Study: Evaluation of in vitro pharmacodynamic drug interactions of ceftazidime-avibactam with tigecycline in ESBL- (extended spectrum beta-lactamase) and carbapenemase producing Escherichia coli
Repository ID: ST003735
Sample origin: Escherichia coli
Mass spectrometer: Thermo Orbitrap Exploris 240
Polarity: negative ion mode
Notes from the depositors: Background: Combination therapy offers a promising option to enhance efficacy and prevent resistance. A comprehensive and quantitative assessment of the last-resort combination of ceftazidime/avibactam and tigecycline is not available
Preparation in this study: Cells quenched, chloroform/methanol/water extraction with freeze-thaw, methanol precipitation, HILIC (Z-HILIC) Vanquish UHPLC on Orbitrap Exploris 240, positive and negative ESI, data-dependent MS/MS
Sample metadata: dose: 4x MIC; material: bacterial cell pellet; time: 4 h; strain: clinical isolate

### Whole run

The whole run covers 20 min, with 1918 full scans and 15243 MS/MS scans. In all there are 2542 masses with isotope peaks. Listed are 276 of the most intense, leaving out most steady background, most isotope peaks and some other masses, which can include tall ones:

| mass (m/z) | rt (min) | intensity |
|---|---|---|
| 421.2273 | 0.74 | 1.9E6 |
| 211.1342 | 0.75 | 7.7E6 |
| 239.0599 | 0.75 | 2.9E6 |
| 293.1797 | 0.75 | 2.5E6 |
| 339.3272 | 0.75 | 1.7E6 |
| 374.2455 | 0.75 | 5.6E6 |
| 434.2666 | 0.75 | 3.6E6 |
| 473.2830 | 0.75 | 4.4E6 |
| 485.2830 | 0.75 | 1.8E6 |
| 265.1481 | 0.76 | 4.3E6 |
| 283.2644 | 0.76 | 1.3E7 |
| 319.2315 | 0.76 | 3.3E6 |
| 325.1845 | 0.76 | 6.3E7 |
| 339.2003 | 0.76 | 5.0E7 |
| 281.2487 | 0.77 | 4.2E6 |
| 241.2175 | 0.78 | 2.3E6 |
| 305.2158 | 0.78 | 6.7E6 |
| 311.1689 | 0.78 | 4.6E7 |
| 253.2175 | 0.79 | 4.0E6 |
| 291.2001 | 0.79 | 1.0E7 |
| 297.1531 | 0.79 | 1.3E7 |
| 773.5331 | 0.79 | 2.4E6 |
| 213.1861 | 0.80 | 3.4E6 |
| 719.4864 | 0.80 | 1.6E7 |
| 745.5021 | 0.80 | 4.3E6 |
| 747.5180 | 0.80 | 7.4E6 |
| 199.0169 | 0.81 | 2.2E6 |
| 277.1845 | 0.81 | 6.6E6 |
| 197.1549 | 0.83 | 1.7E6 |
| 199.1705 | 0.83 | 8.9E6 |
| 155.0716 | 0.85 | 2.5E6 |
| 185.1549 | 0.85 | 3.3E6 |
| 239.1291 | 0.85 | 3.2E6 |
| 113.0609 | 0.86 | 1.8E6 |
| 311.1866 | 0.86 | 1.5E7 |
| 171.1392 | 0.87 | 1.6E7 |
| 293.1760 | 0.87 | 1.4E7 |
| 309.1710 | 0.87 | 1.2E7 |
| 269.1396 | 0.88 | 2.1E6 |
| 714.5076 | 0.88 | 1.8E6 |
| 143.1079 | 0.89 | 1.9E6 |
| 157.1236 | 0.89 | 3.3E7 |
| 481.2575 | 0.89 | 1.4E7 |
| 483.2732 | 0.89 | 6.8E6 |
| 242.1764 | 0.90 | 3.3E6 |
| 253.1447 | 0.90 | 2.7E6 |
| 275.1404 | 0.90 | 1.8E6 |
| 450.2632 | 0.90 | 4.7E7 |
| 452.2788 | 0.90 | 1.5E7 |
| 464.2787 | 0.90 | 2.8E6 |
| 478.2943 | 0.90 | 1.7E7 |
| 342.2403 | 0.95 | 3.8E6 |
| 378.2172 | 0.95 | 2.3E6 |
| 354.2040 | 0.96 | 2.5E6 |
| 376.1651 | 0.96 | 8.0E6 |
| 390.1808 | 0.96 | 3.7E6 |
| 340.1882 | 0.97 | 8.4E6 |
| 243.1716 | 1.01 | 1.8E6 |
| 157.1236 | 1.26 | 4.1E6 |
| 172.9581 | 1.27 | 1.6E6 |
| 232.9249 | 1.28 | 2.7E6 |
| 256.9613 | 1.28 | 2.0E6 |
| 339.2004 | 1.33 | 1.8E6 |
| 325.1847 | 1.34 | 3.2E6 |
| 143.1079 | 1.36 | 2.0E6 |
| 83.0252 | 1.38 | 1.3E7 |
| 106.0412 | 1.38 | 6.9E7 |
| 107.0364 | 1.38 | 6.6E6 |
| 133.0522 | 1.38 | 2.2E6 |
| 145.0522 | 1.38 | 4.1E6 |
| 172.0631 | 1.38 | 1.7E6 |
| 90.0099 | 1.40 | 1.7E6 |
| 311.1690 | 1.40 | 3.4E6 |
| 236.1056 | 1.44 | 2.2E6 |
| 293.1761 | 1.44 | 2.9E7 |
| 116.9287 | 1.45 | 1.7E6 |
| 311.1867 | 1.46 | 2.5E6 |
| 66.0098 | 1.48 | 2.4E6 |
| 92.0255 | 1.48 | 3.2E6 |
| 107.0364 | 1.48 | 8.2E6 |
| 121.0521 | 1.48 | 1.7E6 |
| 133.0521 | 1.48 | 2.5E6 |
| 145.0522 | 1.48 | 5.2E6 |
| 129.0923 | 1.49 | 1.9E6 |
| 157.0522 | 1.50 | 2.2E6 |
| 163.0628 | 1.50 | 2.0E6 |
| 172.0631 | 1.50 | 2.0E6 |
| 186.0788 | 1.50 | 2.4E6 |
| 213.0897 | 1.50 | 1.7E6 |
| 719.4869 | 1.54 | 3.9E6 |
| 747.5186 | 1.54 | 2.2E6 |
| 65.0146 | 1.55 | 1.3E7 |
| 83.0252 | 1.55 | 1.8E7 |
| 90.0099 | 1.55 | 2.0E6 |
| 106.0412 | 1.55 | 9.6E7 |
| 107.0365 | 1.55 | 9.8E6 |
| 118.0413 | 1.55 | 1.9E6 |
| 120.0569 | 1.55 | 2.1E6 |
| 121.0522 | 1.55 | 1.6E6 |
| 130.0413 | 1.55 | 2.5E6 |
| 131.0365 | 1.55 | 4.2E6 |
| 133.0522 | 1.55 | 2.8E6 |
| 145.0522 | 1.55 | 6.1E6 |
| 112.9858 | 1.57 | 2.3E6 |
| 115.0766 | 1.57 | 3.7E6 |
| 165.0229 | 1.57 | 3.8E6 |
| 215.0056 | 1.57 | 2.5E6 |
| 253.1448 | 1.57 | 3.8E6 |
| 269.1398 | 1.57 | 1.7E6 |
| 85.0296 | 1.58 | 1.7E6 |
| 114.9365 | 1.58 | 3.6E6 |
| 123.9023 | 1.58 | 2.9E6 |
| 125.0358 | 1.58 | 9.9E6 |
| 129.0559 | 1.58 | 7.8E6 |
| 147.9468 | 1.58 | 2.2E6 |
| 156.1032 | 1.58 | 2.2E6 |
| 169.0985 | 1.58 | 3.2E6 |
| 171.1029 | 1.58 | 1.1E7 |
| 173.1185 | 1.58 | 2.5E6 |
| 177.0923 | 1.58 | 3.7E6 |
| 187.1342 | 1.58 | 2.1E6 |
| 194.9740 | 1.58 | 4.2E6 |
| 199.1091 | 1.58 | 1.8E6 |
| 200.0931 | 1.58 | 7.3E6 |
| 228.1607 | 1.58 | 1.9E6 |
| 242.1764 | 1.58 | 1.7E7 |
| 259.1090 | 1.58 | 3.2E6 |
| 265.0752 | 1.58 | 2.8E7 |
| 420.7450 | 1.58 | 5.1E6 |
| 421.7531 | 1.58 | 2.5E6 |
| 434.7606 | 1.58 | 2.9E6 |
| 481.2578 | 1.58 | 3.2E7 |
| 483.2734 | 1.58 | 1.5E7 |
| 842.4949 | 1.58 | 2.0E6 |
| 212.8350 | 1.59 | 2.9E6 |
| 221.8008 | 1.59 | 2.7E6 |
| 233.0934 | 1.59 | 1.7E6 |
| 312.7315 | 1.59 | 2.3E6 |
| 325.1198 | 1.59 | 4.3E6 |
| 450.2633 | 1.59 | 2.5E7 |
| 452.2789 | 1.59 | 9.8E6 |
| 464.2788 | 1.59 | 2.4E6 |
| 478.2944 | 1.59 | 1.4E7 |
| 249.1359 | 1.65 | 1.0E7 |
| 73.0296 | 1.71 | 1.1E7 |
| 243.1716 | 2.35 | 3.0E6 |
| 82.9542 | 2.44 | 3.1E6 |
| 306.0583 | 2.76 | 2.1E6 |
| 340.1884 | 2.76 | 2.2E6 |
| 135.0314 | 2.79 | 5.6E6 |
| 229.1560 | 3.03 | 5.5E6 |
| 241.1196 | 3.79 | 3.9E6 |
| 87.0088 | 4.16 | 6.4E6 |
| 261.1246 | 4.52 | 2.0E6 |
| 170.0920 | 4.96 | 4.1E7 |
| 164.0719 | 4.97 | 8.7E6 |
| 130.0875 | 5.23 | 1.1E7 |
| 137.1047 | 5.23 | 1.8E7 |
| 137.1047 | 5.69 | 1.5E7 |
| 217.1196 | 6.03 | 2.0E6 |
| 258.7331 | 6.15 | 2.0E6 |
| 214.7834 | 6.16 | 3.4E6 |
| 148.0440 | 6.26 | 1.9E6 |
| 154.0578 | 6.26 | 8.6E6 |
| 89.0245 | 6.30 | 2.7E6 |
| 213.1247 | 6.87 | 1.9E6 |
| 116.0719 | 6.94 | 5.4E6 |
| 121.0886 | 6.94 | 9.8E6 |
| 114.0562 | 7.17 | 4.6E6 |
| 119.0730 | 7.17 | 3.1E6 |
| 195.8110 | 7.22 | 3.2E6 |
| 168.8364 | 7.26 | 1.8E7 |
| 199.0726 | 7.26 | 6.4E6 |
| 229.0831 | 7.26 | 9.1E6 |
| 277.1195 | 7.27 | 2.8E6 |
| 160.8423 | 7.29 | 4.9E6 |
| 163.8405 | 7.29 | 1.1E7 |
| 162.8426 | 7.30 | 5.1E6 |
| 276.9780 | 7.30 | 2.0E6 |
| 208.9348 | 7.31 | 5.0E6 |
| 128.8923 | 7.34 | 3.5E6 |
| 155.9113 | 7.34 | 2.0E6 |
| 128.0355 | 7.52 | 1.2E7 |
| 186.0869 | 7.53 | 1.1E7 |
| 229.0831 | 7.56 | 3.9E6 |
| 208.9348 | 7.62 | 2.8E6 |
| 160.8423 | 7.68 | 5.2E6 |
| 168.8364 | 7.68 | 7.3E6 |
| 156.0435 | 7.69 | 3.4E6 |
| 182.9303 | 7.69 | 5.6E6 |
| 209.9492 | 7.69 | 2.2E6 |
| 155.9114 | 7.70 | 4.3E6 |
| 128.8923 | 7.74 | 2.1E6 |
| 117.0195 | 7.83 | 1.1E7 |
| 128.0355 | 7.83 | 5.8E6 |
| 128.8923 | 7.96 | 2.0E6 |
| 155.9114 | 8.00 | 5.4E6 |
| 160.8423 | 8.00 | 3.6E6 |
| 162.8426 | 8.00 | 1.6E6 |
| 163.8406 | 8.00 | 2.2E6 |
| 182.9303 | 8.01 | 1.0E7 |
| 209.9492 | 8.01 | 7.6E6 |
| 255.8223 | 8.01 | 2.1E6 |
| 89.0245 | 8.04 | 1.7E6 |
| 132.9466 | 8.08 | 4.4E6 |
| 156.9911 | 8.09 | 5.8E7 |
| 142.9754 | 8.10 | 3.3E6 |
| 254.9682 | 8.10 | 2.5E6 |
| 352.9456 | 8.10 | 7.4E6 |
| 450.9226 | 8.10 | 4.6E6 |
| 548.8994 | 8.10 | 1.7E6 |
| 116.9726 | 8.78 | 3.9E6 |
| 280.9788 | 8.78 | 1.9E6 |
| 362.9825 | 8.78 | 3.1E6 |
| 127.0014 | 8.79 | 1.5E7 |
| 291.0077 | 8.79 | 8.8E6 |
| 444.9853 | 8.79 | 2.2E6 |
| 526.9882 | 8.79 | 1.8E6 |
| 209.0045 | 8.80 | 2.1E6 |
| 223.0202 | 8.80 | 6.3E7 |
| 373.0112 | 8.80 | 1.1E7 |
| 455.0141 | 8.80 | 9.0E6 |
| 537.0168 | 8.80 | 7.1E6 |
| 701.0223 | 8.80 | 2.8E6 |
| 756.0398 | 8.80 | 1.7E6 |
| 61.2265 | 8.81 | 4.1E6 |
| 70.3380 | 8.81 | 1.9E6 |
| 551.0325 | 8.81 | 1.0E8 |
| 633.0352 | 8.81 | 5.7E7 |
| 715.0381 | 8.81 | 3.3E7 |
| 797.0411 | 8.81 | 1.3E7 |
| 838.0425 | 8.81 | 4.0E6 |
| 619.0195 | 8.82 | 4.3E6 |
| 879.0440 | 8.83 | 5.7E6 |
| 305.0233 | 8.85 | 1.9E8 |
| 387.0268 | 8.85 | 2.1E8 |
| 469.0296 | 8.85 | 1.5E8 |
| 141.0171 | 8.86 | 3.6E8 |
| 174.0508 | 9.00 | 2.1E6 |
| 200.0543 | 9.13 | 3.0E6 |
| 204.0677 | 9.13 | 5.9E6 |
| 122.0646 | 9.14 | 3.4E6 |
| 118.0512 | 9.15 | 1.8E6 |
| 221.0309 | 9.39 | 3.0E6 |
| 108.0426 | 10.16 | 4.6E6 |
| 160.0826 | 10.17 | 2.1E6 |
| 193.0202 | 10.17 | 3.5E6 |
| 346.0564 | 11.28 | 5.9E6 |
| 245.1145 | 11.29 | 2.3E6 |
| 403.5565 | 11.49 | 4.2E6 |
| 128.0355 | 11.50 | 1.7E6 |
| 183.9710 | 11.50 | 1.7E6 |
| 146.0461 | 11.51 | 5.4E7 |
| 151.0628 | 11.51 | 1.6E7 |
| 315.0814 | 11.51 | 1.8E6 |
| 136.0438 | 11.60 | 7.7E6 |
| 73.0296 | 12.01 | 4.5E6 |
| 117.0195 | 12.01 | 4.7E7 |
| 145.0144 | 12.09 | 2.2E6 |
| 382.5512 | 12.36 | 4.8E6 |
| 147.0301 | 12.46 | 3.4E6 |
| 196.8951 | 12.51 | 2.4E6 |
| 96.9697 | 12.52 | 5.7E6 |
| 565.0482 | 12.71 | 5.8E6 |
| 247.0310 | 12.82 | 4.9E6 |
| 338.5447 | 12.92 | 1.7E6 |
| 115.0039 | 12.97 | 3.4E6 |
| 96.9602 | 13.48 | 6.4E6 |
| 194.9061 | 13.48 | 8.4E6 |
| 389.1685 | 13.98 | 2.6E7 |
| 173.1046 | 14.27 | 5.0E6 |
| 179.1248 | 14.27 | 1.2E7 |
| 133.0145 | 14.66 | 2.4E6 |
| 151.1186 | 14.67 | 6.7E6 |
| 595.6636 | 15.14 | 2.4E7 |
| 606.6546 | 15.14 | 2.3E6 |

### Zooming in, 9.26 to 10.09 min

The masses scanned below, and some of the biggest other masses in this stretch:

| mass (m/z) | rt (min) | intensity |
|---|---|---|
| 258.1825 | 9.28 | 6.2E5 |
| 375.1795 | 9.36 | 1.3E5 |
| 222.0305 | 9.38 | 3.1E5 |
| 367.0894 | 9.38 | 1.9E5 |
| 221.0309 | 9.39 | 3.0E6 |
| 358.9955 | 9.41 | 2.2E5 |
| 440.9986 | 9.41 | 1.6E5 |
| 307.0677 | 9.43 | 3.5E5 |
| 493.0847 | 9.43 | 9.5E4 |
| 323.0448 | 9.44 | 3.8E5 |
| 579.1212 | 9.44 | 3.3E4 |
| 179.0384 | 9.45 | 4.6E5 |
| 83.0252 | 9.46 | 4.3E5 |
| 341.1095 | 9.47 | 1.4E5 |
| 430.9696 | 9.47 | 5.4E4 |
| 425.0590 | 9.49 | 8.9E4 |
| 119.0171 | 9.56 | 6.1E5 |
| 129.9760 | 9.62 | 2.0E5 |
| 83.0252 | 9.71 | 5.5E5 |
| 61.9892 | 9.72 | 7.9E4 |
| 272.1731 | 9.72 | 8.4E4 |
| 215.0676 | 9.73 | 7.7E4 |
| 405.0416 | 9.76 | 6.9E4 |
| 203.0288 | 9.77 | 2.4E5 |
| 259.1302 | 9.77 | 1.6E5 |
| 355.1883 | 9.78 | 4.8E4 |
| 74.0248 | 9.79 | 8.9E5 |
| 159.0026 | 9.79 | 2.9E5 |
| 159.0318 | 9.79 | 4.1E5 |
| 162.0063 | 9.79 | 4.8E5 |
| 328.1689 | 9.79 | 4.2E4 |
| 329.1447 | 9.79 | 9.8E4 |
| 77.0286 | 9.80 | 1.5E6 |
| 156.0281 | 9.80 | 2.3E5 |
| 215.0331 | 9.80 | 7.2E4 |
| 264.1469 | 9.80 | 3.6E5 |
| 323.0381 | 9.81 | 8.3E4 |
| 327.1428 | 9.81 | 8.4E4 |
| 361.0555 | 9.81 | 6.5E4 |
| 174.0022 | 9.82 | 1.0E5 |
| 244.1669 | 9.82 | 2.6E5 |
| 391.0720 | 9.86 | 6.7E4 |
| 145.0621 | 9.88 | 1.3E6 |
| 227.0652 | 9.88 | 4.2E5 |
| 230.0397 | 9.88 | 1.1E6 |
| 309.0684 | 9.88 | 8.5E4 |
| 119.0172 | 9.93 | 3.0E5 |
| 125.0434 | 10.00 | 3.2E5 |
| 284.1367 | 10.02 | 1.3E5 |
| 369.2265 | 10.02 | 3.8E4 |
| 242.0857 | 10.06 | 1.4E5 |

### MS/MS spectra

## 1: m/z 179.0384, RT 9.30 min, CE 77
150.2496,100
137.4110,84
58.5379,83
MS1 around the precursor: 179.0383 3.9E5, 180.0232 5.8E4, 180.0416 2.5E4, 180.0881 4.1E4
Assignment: Best ion formula, uncertain: C6H11O4S-. A better scan would help confirm this. Some main peaks are unassigned, so the spectrum may be mixed.

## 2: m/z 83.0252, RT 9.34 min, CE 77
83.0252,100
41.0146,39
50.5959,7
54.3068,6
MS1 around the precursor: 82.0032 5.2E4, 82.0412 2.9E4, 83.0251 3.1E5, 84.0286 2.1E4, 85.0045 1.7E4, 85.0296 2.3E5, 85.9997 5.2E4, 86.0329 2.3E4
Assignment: C3H3N2O-; most likely C3H4N2O as [M-H]-. No structure assigned. A better scan would help confirm this.
Ranked candidates for C3H4N2O [M-H]-: 1,3-Dihydroimidazol-2-one, O=c1[nH]cc[nH]1 0.26; Cyanoacetamide, N#CCC(N)=O 0.04; not listed 0.70

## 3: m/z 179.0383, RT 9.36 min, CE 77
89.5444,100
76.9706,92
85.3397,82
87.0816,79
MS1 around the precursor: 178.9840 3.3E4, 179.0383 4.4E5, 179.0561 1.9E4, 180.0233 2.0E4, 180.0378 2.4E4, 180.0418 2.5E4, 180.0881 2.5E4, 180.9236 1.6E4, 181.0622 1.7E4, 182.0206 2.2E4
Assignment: Best ion formula, uncertain: C6H11O4S-. A better scan would help confirm this.

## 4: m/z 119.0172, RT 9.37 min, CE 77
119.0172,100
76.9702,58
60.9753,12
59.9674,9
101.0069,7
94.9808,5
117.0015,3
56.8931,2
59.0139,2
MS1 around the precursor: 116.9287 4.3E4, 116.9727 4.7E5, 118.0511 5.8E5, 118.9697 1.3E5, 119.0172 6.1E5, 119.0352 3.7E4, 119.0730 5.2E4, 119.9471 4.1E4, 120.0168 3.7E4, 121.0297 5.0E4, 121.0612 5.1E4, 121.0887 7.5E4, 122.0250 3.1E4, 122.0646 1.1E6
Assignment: Best ion formula, uncertain: C4H7O2S-.
Annotated peaks: 60.9753: CHOS- (C3H6O lost); 76.9702: CHO2S- (C3H6 lost); 101.0069: C4H5OS- (H2O lost); 119.0172: precursor

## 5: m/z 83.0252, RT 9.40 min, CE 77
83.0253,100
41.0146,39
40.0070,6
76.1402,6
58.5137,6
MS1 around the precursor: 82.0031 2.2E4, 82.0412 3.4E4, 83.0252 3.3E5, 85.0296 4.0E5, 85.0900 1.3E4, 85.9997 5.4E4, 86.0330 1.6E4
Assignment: C3H3N2O-; most likely C3H4N2O as [M-H]-. No structure assigned.
Ranked candidates for C3H4N2O [M-H]-: N-cyanoacetamide, CC(=O)NC#N 0.45; not listed 0.55

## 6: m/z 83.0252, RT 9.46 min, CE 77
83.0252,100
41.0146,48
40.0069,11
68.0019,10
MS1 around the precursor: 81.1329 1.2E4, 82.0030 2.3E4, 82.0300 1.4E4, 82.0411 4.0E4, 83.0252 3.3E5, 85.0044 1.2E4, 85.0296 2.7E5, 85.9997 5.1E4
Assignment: C3H3N2O-; most likely C3H4N2O as [M-H]-. No structure assigned.
Annotated peaks: 68.0019: C2N2O-•; 83.0252: precursor
Ranked candidates for C3H4N2O [M-H]-: N-cyanoacetamide, CC(=O)NC#N 0.43; not listed 0.57

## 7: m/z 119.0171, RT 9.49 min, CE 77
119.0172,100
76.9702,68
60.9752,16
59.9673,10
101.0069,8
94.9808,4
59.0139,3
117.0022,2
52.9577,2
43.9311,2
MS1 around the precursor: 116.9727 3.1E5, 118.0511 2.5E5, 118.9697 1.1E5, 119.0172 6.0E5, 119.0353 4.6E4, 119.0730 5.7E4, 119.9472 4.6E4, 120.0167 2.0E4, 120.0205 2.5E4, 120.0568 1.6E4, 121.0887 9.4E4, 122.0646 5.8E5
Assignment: Best ion formula, uncertain: C4H7O2S-. Class: Sulfonyls.
Annotated peaks: 59.0139: C2H3O2- (C2H4S lost); 60.9752: CHOS- (C3H6O lost); 76.9702: CHO2S- (C3H6 lost); 101.0069: C4H5OS- (H2O lost); 119.0172: precursor

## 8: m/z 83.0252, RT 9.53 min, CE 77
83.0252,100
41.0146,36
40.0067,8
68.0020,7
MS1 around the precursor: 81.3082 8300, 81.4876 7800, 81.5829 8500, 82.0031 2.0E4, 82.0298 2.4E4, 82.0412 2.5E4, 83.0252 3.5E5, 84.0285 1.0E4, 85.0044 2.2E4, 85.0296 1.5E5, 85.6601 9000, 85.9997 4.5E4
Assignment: C3H3N2O-; most likely C3H4N2O as [M-H]-. No structure assigned.
Annotated peaks: 68.0020: C2N2O-•; 83.0252: precursor
Ranked candidates for C3H4N2O [M-H]-: N-cyanoacetamide, CC(=O)NC#N 0.43; not listed 0.57

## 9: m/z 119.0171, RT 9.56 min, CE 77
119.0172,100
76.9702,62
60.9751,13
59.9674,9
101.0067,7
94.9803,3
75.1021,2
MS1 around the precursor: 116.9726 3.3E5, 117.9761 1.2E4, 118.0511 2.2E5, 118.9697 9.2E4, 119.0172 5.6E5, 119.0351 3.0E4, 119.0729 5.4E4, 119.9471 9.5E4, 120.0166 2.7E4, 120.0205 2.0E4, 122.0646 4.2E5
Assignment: Best ion formula, uncertain: C4H7O2S-. Class: Sulfonyls.
Annotated peaks: 60.9751: CHOS- (C3H6O lost); 76.9702: CHO2S- (C3H6 lost); 101.0067: C4H5OS- (H2O lost); 119.0172: precursor

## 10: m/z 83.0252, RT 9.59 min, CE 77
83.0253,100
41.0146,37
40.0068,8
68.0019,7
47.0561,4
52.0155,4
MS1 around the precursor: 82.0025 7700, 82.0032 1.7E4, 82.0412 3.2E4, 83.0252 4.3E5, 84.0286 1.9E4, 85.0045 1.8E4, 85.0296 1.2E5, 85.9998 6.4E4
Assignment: C3H3N2O-; most likely C3H4N2O as [M-H]-. No structure assigned.
Annotated peaks: 68.0019: C2N2O-•; 83.0253: precursor
Ranked candidates for C3H4N2O [M-H]-: N-cyanoacetamide, CC(=O)NC#N 0.43; not listed 0.57

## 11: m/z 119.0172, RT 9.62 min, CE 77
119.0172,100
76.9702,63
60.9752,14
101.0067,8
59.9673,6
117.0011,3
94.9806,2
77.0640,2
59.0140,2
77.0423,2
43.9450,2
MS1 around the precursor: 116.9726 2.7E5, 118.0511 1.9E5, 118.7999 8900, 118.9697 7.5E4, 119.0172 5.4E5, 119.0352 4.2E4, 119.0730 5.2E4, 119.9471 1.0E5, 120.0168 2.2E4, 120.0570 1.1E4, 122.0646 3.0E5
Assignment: Best ion formula, uncertain: C4H7O2S-. Class: Sulfonyls.
Annotated peaks: 60.9752: CHOS- (C3H6O lost); 76.9702: CHO2S- (C3H6 lost); 101.0067: C4H5OS- (H2O lost); 119.0172: precursor

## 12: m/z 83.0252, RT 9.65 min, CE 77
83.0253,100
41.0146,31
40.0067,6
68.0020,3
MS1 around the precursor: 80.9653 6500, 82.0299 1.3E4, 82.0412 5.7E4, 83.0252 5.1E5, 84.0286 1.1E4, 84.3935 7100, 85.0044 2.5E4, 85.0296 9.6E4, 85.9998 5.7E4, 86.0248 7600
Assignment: C3H3N2O-; most likely C3H4N2O as [M-H]-. No structure assigned.
Annotated peaks: 68.0020: C2N2O-•; 83.0253: precursor
Ranked candidates for C3H4N2O [M-H]-: N-cyanoacetamide, CC(=O)NC#N 0.43; not listed 0.57

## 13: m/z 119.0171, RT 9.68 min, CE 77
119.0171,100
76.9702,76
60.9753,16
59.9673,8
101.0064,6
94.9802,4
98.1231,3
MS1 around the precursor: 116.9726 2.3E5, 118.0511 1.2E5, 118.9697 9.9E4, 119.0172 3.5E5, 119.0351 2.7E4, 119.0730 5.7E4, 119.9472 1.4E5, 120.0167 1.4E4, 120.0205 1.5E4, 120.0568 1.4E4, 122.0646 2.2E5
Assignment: Best ion formula, uncertain: C4H7O2S-. Class: Sulfonyls.
Annotated peaks: 60.9753: CHOS- (C3H6O lost); 76.9702: CHO2S- (C3H6 lost); 101.0064: C4H5OS- (H2O lost); 119.0171: precursor

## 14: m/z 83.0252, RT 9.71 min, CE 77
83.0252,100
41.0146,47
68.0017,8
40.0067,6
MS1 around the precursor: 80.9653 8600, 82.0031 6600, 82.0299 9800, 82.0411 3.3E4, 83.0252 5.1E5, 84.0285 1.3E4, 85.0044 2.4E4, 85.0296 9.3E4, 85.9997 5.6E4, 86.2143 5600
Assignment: C3H3N2O-; most likely C3H4N2O as [M-H]-. No structure assigned.
Annotated peaks: 68.0017: C2N2O-•; 83.0252: precursor
Ranked candidates for C3H4N2O [M-H]-: N-cyanoacetamide, CC(=O)NC#N 0.43; not listed 0.57

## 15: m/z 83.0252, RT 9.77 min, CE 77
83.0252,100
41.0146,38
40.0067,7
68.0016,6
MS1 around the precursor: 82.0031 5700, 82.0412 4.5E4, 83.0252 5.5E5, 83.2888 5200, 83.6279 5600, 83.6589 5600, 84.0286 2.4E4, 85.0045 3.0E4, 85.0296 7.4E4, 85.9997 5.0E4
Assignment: C3H3N2O-; most likely C3H4N2O as [M-H]-. No structure assigned.
Annotated peaks: 68.0016: C2N2O-•; 83.0252: precursor
Ranked candidates for C3H4N2O [M-H]-: N-cyanoacetamide, CC(=O)NC#N 0.43; not listed 0.57

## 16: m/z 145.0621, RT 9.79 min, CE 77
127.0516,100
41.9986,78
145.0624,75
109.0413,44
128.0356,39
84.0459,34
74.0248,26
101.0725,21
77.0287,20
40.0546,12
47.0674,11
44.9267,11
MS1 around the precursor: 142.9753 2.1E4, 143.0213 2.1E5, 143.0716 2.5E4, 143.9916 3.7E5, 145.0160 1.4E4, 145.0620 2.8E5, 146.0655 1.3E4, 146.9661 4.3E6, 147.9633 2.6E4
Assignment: C5H10N2O3, [M-H]-: Glutamine or an isomer (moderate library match). N=C(O)CCC(N)C(=O)O Alternative with the same formula: Ala-gly (CC(N)C(O)=NCC(=O)O).
Annotated peaks: 74.0248: C2H4NO2- (C3H5NO lost); 84.0459: C4H6NO- (CH3NO2 lost); 101.0725: C4H9N2O- (CO2 lost); 109.0413: C5H5N2O- (2 H2O lost); 127.0516: C5H7N2O2- (H2O lost); 128.0356: C5H6NO3- (NH3 lost); 145.0624: precursor

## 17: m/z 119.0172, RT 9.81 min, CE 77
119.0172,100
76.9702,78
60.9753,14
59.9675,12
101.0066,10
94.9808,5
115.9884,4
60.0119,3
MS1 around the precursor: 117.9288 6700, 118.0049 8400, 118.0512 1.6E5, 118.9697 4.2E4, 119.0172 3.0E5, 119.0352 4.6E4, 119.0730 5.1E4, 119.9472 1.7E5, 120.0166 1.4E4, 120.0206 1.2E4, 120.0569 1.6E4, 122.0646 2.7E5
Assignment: Best ion formula, uncertain: C4H7O2S-.
Annotated peaks: 60.9753: CHOS- (C3H6O lost); 76.9702: CHO2S- (C3H6 lost); 101.0066: C4H5OS- (H2O lost); 119.0172: precursor

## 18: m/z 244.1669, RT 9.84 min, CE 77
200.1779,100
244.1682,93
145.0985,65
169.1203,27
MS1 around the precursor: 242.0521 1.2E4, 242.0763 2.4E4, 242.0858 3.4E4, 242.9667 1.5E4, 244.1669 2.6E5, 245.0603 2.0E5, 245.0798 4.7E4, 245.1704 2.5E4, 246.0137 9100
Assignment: C11H22N3O3-; most likely C11H23N3O3 as [M-H]-. No structure assigned.
Annotated peaks: 145.0985: C6H13N2O2- (C5H9NO lost); 200.1779: C10H22N3O- (CO2 lost); 244.1682: precursor
Ranked candidates for C11H23N3O3 [M-H]-: Valyllysine, CC(C)C(N)C(=O)NC(CCCCN)C(=O)O 0.48; Lysylvaline, CC(C)C(NC(=O)C(N)CCCCN)C(=O)O 0.04; not listed 0.48

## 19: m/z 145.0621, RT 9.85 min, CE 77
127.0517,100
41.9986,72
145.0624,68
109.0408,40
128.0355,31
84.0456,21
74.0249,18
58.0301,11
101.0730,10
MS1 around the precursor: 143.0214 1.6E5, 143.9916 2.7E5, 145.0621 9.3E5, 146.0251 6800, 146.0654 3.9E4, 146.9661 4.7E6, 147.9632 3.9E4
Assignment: [M-H]-, C5H10N2O3, C(CC(=N)O)C(N)C(=O)O, Glutamine [level 2] Alternative with the same formula: Ala-gly (CC(N)C(O)=NCC(=O)O).
Annotated peaks: 41.9986: CNO- (C4H9NO2 lost); 58.0301: C2H4NO- (C3H5NO2 lost); 74.0249: C2H4NO2- (C3H5NO lost); 84.0456: C4H6NO- (CH3NO2 lost); 101.0730: C4H9N2O- (CO2 lost); 109.0408: C5H5N2O- (2 H2O lost); 127.0517: C5H7N2O2- (H2O lost); 128.0355: C5H6NO3- (NH3 lost); 145.0624: precursor

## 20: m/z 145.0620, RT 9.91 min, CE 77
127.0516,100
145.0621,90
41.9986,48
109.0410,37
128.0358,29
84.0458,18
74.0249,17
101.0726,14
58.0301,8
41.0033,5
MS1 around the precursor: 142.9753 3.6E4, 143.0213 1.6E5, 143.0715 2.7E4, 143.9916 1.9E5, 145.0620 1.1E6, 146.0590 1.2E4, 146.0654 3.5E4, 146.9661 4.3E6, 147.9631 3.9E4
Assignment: [M-H]- of Glutamine (C5H10N2O3); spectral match. C(N)(CCC(=N)O)C(=O)O The isomer Ala-gly (CC(N)C(O)=NCC(=O)O) fits about as well. Belongs to Organic acids and derivatives > Carboxylic acids and derivatives.
Annotated peaks: 74.0249: C2H4NO2- (C3H5NO lost); 84.0458: C4H6NO- (CH3NO2 lost); 101.0726: C4H9N2O- (CO2 lost); 109.0410: C5H5N2O- (2 H2O lost); 127.0516: C5H7N2O2- (H2O lost); 128.0358: C5H6NO3- (NH3 lost); 145.0621: precursor

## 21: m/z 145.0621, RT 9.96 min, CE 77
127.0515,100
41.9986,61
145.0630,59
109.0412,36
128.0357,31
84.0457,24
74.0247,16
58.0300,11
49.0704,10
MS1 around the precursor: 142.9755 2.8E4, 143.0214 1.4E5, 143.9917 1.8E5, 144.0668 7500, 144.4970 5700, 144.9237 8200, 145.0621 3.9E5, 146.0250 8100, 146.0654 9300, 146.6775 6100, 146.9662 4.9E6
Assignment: Ion formula C5H9N2O3-; adduct and structure open. Class: Carboxylic acids and derivatives.
Annotated peaks: 41.9986: CNO- (C4H9NO2 lost); 58.0300: C2H4NO- (C3H5NO2 lost); 74.0247: C2H4NO2- (C3H5NO lost); 84.0457: C4H6NO- (CH3NO2 lost); 109.0412: C5H5N2O- (2 H2O lost); 127.0515: C5H7N2O2- (H2O lost); 128.0357: C5H6NO3- (NH3 lost); 145.0630: precursor

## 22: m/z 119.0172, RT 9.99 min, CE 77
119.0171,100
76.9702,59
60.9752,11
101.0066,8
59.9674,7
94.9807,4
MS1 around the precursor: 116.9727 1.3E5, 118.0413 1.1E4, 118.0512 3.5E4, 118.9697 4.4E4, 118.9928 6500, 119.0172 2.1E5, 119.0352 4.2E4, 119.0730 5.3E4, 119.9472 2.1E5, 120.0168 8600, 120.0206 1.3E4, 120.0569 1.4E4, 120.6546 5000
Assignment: Best ion formula, uncertain: C4H7O2S-. Class: Sulfonyls.
Annotated peaks: 60.9752: CHOS- (C3H6O lost); 76.9702: CHO2S- (C3H6 lost); 101.0066: C4H5OS- (H2O lost); 119.0171: precursor

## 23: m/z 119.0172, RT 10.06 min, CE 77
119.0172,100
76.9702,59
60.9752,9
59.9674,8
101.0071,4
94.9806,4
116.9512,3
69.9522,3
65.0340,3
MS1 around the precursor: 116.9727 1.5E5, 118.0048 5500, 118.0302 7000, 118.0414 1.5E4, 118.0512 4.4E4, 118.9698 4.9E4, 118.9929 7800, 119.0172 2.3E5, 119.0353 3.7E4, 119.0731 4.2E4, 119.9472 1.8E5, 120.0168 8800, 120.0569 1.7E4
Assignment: Best ion formula, uncertain: C4H7O2S-.
Annotated peaks: 60.9752: CHOS- (C3H6O lost); 76.9702: CHO2S- (C3H6 lost); 101.0071: C4H5OS- (H2O lost); 119.0172: precursor

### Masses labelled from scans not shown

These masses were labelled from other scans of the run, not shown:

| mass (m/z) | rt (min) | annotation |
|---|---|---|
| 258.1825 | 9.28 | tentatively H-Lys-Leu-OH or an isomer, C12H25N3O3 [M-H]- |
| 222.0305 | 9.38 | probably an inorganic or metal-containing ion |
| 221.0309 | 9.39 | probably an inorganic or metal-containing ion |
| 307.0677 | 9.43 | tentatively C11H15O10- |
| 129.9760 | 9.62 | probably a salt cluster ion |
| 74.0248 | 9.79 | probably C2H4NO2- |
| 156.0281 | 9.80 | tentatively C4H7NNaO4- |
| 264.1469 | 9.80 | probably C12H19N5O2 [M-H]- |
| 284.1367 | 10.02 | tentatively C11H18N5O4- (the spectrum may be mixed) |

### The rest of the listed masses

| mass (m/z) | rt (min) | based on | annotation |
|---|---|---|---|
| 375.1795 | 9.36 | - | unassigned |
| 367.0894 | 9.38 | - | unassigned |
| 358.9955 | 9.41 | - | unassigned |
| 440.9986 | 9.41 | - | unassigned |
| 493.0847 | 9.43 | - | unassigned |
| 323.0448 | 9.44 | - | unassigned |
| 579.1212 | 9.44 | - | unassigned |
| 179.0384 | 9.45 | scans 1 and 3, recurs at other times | tentatively C6H11O4S- (the spectrum may be mixed) (perhaps background, or a peak's tail) |
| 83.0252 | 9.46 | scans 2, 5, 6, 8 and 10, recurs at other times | probably C3H4N2O [M-H]- (perhaps background, or a peak's tail) |
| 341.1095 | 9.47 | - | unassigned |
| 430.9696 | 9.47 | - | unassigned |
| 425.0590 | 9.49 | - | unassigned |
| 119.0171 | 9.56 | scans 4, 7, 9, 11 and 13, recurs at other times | tentatively C4H7O2S- (perhaps background, or a peak's tail) |
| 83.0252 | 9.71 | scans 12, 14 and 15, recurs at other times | probably C3H4N2O [M-H]- (perhaps background, or a peak's tail) |
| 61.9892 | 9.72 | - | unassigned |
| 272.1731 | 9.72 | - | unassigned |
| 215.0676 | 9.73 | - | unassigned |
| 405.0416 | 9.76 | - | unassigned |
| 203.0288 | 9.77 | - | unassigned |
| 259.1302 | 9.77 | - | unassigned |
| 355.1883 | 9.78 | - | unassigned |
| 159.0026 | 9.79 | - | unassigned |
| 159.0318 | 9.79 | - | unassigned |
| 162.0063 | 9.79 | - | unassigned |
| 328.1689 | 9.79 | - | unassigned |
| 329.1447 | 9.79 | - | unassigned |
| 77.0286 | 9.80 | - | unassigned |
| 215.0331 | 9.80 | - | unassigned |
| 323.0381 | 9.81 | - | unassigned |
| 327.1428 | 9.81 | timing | probably [M+NO3]- of the molecule that gives 264.1469 (C12H19N5O2) |
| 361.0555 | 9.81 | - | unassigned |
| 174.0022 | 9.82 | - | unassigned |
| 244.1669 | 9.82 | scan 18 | probably C11H23N3O3 [M-H]- |
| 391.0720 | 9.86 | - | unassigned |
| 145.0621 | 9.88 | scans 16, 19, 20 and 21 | putatively Glutamine or an isomer, C5H10N2O3 [M-H]- |
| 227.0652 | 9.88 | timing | probably [M-H+CH3COONa]- of the molecule that gives 145.0621 (putatively Glutamine or an isomer) |
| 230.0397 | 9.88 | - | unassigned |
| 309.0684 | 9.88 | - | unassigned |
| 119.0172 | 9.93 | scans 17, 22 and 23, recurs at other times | tentatively C4H7O2S- (perhaps background, or a peak's tail) |
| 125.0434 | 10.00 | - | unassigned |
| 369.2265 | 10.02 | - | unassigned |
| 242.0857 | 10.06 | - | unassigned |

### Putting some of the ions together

- At 9.80 min, 2 masses probably come from one molecule, C12H19N5O2: 264.1469 [M-H]- and 327.1428 [M+NO3]-.
- At 9.88 min, 2 masses probably come from one molecule, putatively Glutamine or an isomer (C5H10N2O3): 145.0621 [M-H]- and 227.0652 [M-H+CH3COONa]-.